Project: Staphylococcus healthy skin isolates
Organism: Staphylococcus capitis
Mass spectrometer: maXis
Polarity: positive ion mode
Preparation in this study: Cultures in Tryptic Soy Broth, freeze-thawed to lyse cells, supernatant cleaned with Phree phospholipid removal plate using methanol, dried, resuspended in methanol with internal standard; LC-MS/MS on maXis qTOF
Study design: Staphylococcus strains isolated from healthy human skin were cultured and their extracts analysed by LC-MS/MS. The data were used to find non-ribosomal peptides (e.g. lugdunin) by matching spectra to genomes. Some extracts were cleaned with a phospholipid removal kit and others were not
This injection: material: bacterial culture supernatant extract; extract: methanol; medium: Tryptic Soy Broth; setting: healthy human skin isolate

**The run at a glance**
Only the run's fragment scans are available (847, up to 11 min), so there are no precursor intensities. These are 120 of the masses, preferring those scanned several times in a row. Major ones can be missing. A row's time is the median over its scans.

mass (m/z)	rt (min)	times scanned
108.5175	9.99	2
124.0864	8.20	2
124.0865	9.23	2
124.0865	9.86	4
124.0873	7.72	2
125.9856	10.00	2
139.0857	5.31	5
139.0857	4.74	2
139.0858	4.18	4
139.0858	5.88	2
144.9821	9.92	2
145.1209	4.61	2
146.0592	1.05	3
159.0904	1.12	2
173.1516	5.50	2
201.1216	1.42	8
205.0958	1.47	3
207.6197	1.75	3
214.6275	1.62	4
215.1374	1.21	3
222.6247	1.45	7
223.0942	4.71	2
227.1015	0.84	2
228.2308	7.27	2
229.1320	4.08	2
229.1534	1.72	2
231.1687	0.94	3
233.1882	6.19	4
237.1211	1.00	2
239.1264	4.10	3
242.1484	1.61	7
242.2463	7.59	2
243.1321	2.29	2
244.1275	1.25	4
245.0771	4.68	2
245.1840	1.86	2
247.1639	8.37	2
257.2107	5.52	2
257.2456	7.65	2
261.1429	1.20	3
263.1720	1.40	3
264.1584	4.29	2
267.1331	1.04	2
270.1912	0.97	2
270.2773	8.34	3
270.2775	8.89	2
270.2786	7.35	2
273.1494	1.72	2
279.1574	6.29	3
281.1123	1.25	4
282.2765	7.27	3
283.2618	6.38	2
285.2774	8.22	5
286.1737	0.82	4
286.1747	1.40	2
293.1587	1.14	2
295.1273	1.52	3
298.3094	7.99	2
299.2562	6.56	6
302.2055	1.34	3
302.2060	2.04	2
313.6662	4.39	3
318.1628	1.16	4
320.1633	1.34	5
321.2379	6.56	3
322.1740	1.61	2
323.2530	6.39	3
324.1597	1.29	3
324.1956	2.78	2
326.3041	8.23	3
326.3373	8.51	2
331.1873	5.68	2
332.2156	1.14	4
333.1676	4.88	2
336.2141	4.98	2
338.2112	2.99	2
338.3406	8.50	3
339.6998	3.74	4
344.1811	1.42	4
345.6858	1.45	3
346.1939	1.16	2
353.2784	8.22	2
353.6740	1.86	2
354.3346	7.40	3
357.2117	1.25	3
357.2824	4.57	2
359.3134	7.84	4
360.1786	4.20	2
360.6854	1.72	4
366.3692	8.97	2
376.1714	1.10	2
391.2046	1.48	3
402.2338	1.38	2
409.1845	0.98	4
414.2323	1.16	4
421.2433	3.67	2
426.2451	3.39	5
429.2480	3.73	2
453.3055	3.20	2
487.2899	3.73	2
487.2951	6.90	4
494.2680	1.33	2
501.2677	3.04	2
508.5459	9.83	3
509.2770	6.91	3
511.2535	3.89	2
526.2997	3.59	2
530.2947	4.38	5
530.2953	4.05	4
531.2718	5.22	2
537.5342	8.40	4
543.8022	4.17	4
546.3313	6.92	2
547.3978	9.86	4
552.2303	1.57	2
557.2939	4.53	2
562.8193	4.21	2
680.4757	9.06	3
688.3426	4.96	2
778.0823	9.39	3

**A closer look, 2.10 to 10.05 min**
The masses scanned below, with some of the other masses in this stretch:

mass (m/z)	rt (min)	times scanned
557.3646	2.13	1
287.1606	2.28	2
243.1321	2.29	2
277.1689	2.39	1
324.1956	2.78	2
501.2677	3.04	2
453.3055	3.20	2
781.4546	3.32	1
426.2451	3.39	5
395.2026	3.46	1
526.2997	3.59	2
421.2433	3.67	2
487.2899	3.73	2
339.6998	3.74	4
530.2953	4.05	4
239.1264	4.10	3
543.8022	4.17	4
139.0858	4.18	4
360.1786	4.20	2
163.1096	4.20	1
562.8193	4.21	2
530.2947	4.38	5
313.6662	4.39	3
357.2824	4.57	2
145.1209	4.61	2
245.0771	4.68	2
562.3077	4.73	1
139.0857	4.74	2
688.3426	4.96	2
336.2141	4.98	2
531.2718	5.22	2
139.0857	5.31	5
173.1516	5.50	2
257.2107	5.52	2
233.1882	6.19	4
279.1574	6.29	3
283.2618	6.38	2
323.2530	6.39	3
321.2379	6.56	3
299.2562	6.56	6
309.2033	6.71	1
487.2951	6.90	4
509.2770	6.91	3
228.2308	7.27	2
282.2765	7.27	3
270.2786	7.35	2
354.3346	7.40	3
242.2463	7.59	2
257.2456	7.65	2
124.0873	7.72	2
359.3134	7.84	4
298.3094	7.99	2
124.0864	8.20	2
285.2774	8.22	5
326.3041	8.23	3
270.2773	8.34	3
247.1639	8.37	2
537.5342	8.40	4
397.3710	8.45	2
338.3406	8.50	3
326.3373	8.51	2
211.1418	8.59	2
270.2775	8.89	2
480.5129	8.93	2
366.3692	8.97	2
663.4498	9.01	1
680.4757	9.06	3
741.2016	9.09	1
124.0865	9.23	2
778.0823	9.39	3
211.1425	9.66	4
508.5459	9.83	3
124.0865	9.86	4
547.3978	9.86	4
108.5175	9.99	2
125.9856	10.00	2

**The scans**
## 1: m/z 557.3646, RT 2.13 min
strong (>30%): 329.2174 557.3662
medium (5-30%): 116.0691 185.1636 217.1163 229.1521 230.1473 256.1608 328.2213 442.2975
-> Tentative composition C26H49N6O7+.
Chance of each structure for C26H48N6O7 [M+H]+:
- 0.38 CCC(C)C(NC(=O)C(NC(=O)C(CCCCN)NC(=O)C(N)C(C)O)C(C)C)C(=O)N1CCCC1C(=O)O
- 0.62 none of these
Annotated peaks:
- m/z 185.1636 C10H21N2O+
- m/z 229.1521 C11H21N2O3+
- m/z 230.1473 C10H20N3O3+
- m/z 256.1608 C7H22N5O5+
- m/z 442.2975 C21H40N5O5+
- m/z 557.3662 C26H49N6O7+ precursor

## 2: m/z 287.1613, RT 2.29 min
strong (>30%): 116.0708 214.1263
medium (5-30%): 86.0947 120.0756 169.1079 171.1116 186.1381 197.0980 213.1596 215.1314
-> Mass differences fit C2H2O3 to 213.1596. Fragments with one fitting formula: 116.0708 C5H10NO2+, 86.0947 C5H12N+. No confident formula. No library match.

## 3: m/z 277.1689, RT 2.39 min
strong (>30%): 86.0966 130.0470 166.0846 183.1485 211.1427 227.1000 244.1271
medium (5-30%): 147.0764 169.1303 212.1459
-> Fragments with one fitting formula: 86.0966 C5H12N+. Possible markers: 86.0966 (leucine or isoleucine immonium). No confident formula. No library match.

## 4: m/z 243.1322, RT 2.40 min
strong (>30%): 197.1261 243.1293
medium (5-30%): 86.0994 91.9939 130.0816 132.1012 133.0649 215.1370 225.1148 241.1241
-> Mass differences fit CO to 215.1370, CH2O2 to 197.1261. Formula candidates: C11H19N2O4+, score 0.69. The first would be C11H18N2O4 as [M+H]+. Under C11H19N2O4+: assigned product ions: 215.1370 C10H19N2O3+, 197.1261 C10H17N2O2+, 133.0649 C9H9O+, 132.1012 C6H14NO2+. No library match.

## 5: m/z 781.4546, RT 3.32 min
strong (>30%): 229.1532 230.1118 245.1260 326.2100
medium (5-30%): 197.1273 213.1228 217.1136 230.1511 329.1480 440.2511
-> No confident formula. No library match.

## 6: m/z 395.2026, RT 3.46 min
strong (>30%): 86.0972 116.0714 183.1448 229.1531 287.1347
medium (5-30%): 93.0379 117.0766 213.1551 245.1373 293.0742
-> Fragments with one fitting formula: 116.0714 C5H10NO2+, 86.0972 C5H12N+. Possible markers: 86.0972 (leucine or isoleucine immonium). No confident formula. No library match.

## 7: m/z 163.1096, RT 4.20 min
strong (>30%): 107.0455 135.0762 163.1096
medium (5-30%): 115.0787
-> Tentative composition C11H15O+. A better scan would help confirm this.

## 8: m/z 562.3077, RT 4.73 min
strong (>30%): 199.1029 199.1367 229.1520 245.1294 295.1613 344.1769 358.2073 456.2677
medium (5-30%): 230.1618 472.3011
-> No confident formula. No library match.

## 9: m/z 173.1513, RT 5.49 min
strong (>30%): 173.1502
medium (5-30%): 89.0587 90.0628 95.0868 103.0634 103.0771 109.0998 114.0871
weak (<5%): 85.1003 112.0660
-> Formula candidates: C10H21O2+, score 0.83. The first would be C10H20O2 as [M+H]+. Under C10H21O2+: assigned ions: 109.0998 C8H13+, 103.0771 C5H11O2+, 95.0868 C7H11+, 85.1003 C6H13+. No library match.

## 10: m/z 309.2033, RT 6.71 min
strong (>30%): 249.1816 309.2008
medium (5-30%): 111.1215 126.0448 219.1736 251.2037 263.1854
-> Tentative composition C16H30NaO4+.
Annotated peaks:
- m/z 249.1816 C14H26NaO2+
- m/z 309.2008 C16H30NaO4+ precursor

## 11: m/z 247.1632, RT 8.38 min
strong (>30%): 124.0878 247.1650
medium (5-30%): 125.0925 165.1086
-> Tentative composition C12H19N6+. A better scan would help confirm this.
Annotated peaks:
- m/z 124.0878 C6H10N3+
- m/z 247.1650 C12H19N6+ precursor

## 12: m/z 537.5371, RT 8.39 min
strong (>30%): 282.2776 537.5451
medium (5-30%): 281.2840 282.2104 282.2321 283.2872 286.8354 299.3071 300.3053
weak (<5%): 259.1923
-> Tentatively N-[2-(hexadecanoylamino)ethyl]hexadecanamide, CCCCCCCCCCCCCCCC(=O)NCCNC(=O)CCCCCCCCCCCCCCC or a related isomer (C34H68N2O2, [M+H]+). Likely class: Fatty Acyls.
Annotated peaks:
- m/z 281.2840 C19H37O+
- m/z 282.2776 C18H36NO+
- m/z 299.3071 C18H39N2O+

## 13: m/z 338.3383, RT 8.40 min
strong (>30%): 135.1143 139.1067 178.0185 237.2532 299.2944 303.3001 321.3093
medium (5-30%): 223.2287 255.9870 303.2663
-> Ion formula C22H44NO+; adduct and structure open. A better scan would help confirm this.

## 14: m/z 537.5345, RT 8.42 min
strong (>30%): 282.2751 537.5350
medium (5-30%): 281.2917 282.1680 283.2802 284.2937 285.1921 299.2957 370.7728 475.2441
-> Ion formula C34H69N2O2+; adduct and structure open. A better scan would help confirm this.

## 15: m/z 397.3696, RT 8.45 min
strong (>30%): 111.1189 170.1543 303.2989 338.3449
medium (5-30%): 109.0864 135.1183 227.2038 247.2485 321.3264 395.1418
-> Fragments with one fitting formula: 135.1183 C10H15+. No confident formula. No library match.

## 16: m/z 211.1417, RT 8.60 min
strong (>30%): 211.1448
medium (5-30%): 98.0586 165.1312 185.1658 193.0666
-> Tentative composition C11H19N2O2+. A better scan would help confirm this.

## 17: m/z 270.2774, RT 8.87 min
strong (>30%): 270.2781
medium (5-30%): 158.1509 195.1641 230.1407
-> Tentative composition C17H36NO+. A better scan would help confirm this.

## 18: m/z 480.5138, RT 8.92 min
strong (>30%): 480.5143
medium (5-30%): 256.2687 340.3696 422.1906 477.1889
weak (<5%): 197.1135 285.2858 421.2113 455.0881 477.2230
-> Tentative composition C32H66NO+. A better scan would help confirm this.

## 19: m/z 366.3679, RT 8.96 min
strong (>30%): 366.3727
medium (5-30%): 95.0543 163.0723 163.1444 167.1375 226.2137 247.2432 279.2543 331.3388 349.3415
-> Tentative composition C24H48NO+. A better scan would help confirm this.

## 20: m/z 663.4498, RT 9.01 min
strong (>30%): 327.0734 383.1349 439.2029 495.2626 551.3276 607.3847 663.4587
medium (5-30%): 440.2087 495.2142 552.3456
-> C42H64O4P+; most likely C42H63O4P as [M+H]+. No structure assigned.

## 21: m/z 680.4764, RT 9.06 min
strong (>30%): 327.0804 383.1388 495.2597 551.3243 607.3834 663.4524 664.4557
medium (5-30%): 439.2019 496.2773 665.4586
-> Comes out with scan 20, and together they fit one molecule, C42H63O4P, as [M+H]+ there and [M+NH4]+ here. Likely Tris(2,4-di-tert-butylphenyl)phosphate, CC(C)(C)c1ccc(OP(=O)(Oc2ccc(C(C)(C)C)cc2C(C)(C)C)Oc2ccc(C(C)(C)C)cc2C(C)(C)C)c(C(C)(C)C)c1 (C42H63O4P, [M+NH4]+).
Chance of each structure for C42H63O4P [M+NH4]+:
- 0.79 Tris(2,4-di-tert-butylphenyl)phosphate, CC(C)(C)c1ccc(OP(=O)(Oc2ccc(C(C)(C)C)cc2C(C)(C)C)Oc2ccc(C(C)(C)C)cc2C(C)(C)C)c(C(C)(C)C)c1
- 0.21 none of these
Annotated peaks:
- m/z 383.1388 C22H24O4P+
- m/z 439.2019 C26H32O4P+
- m/z 495.2597 C30H40O4P+
- m/z 551.3243 C34H48O4P+
- m/z 607.3834 C38H56O4P+
- m/z 663.4524 C42H64O4P+

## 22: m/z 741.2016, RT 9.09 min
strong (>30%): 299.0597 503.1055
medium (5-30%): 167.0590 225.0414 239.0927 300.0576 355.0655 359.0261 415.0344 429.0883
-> Reads as siloxane background ion. A better scan would help confirm this.

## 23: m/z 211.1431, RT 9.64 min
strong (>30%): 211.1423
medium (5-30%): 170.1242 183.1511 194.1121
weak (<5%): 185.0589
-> Tentative composition C11H19N2O2+.

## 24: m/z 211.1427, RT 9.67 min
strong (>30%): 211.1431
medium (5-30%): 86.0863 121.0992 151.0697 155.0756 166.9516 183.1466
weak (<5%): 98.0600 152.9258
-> Ion formula C11H19N2O2+; adduct and structure open. A better scan would help confirm this.

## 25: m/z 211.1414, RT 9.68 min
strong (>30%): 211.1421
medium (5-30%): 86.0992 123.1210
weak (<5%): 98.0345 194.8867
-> Ion formula C11H19N2O2+; adduct and structure open. A better scan would help confirm this.

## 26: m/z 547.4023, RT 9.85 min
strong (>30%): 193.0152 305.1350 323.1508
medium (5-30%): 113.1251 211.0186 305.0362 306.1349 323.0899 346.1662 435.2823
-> C33H55O6+; most likely C33H54O6 as [M+H]+. No structure assigned. Likely class: Benzene and substituted derivatives.
Chance of each structure for C33H54O6 [M+H]+:
- 0.22 Tris(2-ethylhexyl)trimellitate, CCCCC(CC)COC(=O)c1ccc(C(=O)OCC(CC)CCCC)c(C(=O)OCC(CC)CCCC)c1
- 0.12 trioctyl benzene-1,2,4-tricarboxylate, CCCCCCCCOC(=O)c1ccc(C(=O)OCCCCCCCC)c(C(=O)OCCCCCCCC)c1
- 0.66 none of these
Annotated peaks:
- m/z 305.1350 C17H21O5+
- m/z 323.1508 C17H23O6+

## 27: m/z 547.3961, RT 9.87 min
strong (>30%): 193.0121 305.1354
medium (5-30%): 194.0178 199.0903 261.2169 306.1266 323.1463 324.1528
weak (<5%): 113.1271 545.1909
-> Tentatively Tris(2-ethylhexyl)trimellitate, CCCCC(CC)COC(=O)c1ccc(C(=O)OCC(CC)CCCC)c(C(=O)OCC(CC)CCCC)c1 or a related isomer (C33H54O6, [M+H]+). A better scan would help confirm this.
Chance of each structure for C33H54O6 [M+H]+:
- 0.19 Tris(2-ethylhexyl)trimellitate, CCCCC(CC)COC(=O)c1ccc(C(=O)OCC(CC)CCCC)c(C(=O)OCC(CC)CCCC)c1
- 0.13 trioctyl benzene-1,2,4-tricarboxylate, CCCCCCCCOC(=O)c1ccc(C(=O)OCCCCCCCC)c(C(=O)OCCCCCCCC)c1
- 0.04 CCCCCC(C)COC(=O)c1ccc(C(=O)OCCC(C)CCCC)c(C(=O)OCCCCC(C)CC)c1
- 0.04 tris(2-methylheptyl) benzene-1,2,4-tricarboxylate, CCCCCC(C)COC(=O)c1ccc(C(=O)OCC(C)CCCCC)c(C(=O)OCC(C)CCCCC)c1
- 0.60 none of these
Annotated peaks:
- m/z 193.0121 C9H5O5+
- m/z 305.1354 C17H21O5+
- m/z 323.1463 C17H23O6+

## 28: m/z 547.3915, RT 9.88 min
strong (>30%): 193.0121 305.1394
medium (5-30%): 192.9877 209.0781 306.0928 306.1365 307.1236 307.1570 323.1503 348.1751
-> C33H55O6+; most likely C33H54O6 as [M+H]+. No structure assigned. Likely class: Benzene and substituted derivatives. A better scan would help confirm this.
Chance of each structure for C33H54O6 [M+H]+:
- 0.19 Tris(2-ethylhexyl)trimellitate, CCCCC(CC)COC(=O)c1ccc(C(=O)OCC(CC)CCCC)c(C(=O)OCC(CC)CCCC)c1
- 0.13 trioctyl benzene-1,2,4-tricarboxylate, CCCCCCCCOC(=O)c1ccc(C(=O)OCCCCCCCC)c(C(=O)OCCCCCCCC)c1
- 0.12 tris(2-methylheptyl) benzene-1,2,4-tricarboxylate, CCCCCC(C)COC(=O)c1ccc(C(=O)OCC(C)CCCCC)c(C(=O)OCC(C)CCCCC)c1
- 0.03 CCCCCC(C)COC(=O)c1ccc(C(=O)OCCC(C)CCCC)c(C(=O)OCCCCC(C)CC)c1
- 0.53 none of these
Annotated peaks:
- m/z 193.0121 C9H5O5+
- m/z 209.0781 C11H13O4+
- m/z 305.1394 C17H21O5+
- m/z 307.1570 C17H23O5+
- m/z 323.1503 C17H23O6+

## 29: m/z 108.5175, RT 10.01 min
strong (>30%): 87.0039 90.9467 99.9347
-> Reads as inorganic or metal-containing ion. A better scan would help confirm this.

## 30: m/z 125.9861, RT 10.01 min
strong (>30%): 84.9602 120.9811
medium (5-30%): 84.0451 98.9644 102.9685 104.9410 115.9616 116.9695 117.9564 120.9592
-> Reads as inorganic or metal-containing ion.

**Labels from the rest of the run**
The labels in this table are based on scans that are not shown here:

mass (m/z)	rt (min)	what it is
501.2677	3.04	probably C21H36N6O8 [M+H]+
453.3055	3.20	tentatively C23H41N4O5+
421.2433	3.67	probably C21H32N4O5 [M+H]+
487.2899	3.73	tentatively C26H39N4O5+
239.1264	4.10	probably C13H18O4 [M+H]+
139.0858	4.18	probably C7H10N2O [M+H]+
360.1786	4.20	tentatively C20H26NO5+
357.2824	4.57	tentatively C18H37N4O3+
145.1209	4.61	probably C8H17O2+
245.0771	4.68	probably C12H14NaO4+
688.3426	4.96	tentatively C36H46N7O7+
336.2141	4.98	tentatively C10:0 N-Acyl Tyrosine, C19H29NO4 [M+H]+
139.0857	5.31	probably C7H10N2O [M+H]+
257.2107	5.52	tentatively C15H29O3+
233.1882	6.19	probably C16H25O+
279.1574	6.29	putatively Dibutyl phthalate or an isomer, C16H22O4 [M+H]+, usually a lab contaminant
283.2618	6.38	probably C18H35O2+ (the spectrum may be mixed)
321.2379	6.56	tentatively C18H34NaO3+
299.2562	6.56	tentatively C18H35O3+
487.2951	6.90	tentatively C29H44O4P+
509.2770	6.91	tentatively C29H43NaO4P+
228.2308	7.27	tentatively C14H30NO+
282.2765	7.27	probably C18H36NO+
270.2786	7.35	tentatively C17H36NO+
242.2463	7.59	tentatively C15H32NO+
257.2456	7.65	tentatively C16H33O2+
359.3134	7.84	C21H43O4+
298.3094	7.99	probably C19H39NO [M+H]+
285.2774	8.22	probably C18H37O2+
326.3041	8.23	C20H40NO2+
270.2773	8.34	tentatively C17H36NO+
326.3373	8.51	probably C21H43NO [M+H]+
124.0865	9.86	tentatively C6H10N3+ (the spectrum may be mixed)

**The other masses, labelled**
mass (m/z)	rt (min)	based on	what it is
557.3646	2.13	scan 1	tentatively C26H49N6O7+
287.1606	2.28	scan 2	not assigned
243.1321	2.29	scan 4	not assigned
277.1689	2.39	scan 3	not assigned
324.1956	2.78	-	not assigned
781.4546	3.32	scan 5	not assigned
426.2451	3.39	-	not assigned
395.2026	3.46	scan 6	not assigned
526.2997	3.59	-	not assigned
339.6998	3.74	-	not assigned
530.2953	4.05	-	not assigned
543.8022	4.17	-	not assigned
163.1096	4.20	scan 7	tentatively C11H15O+
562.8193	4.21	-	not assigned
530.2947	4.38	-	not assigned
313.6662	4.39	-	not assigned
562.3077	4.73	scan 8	not assigned
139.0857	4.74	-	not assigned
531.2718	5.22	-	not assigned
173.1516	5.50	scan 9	not assigned
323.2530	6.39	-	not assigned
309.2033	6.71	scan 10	tentatively C16H30NaO4+
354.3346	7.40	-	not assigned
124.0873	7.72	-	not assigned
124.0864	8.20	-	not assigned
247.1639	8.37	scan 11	tentatively C12H19N6+
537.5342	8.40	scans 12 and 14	tentatively N-[2-(hexadecanoylamino)ethyl]hexadecanamide or an isomer, C34H68N2O2 [M+H]+, usually a lab contaminant
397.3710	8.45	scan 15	not assigned
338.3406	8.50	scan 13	probably C22H44NO+
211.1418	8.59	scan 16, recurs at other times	tentatively C11H19N2O2+ (perhaps background, or a peak's tail)
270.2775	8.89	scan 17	tentatively C17H36NO+
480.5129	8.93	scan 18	tentatively C32H66NO+
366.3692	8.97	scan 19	tentatively C24H48NO+
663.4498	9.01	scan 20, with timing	probably [M+H]+ of the molecule that gives 680.4757 (likely Tris(2,4-di-tert-butylphenyl)phosphate), usually a lab contaminant
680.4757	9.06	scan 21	likely Tris(2,4-di-tert-butylphenyl)phosphate, C42H63O4P [M+NH4]+, usually a lab contaminant
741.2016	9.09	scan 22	probably a siloxane background ion
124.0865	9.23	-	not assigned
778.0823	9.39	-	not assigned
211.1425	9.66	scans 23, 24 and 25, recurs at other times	tentatively C11H19N2O2+ (perhaps background, or a peak's tail)
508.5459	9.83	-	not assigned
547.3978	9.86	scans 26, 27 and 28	tentatively Tris(2-ethylhexyl)trimellitate or an isomer, C33H54O6 [M+H]+, usually a lab contaminant
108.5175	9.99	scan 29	probably an inorganic or metal-containing ion
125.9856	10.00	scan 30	probably an inorganic or metal-containing ion

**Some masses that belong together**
- At 9.06 min, 2 masses probably come from one molecule, likely Tris(2,4-di-tert-butylphenyl)phosphate (C42H63O4P), usually a lab contaminant: 680.4757 [M+NH4]+ and 663.4498 [M+H]+.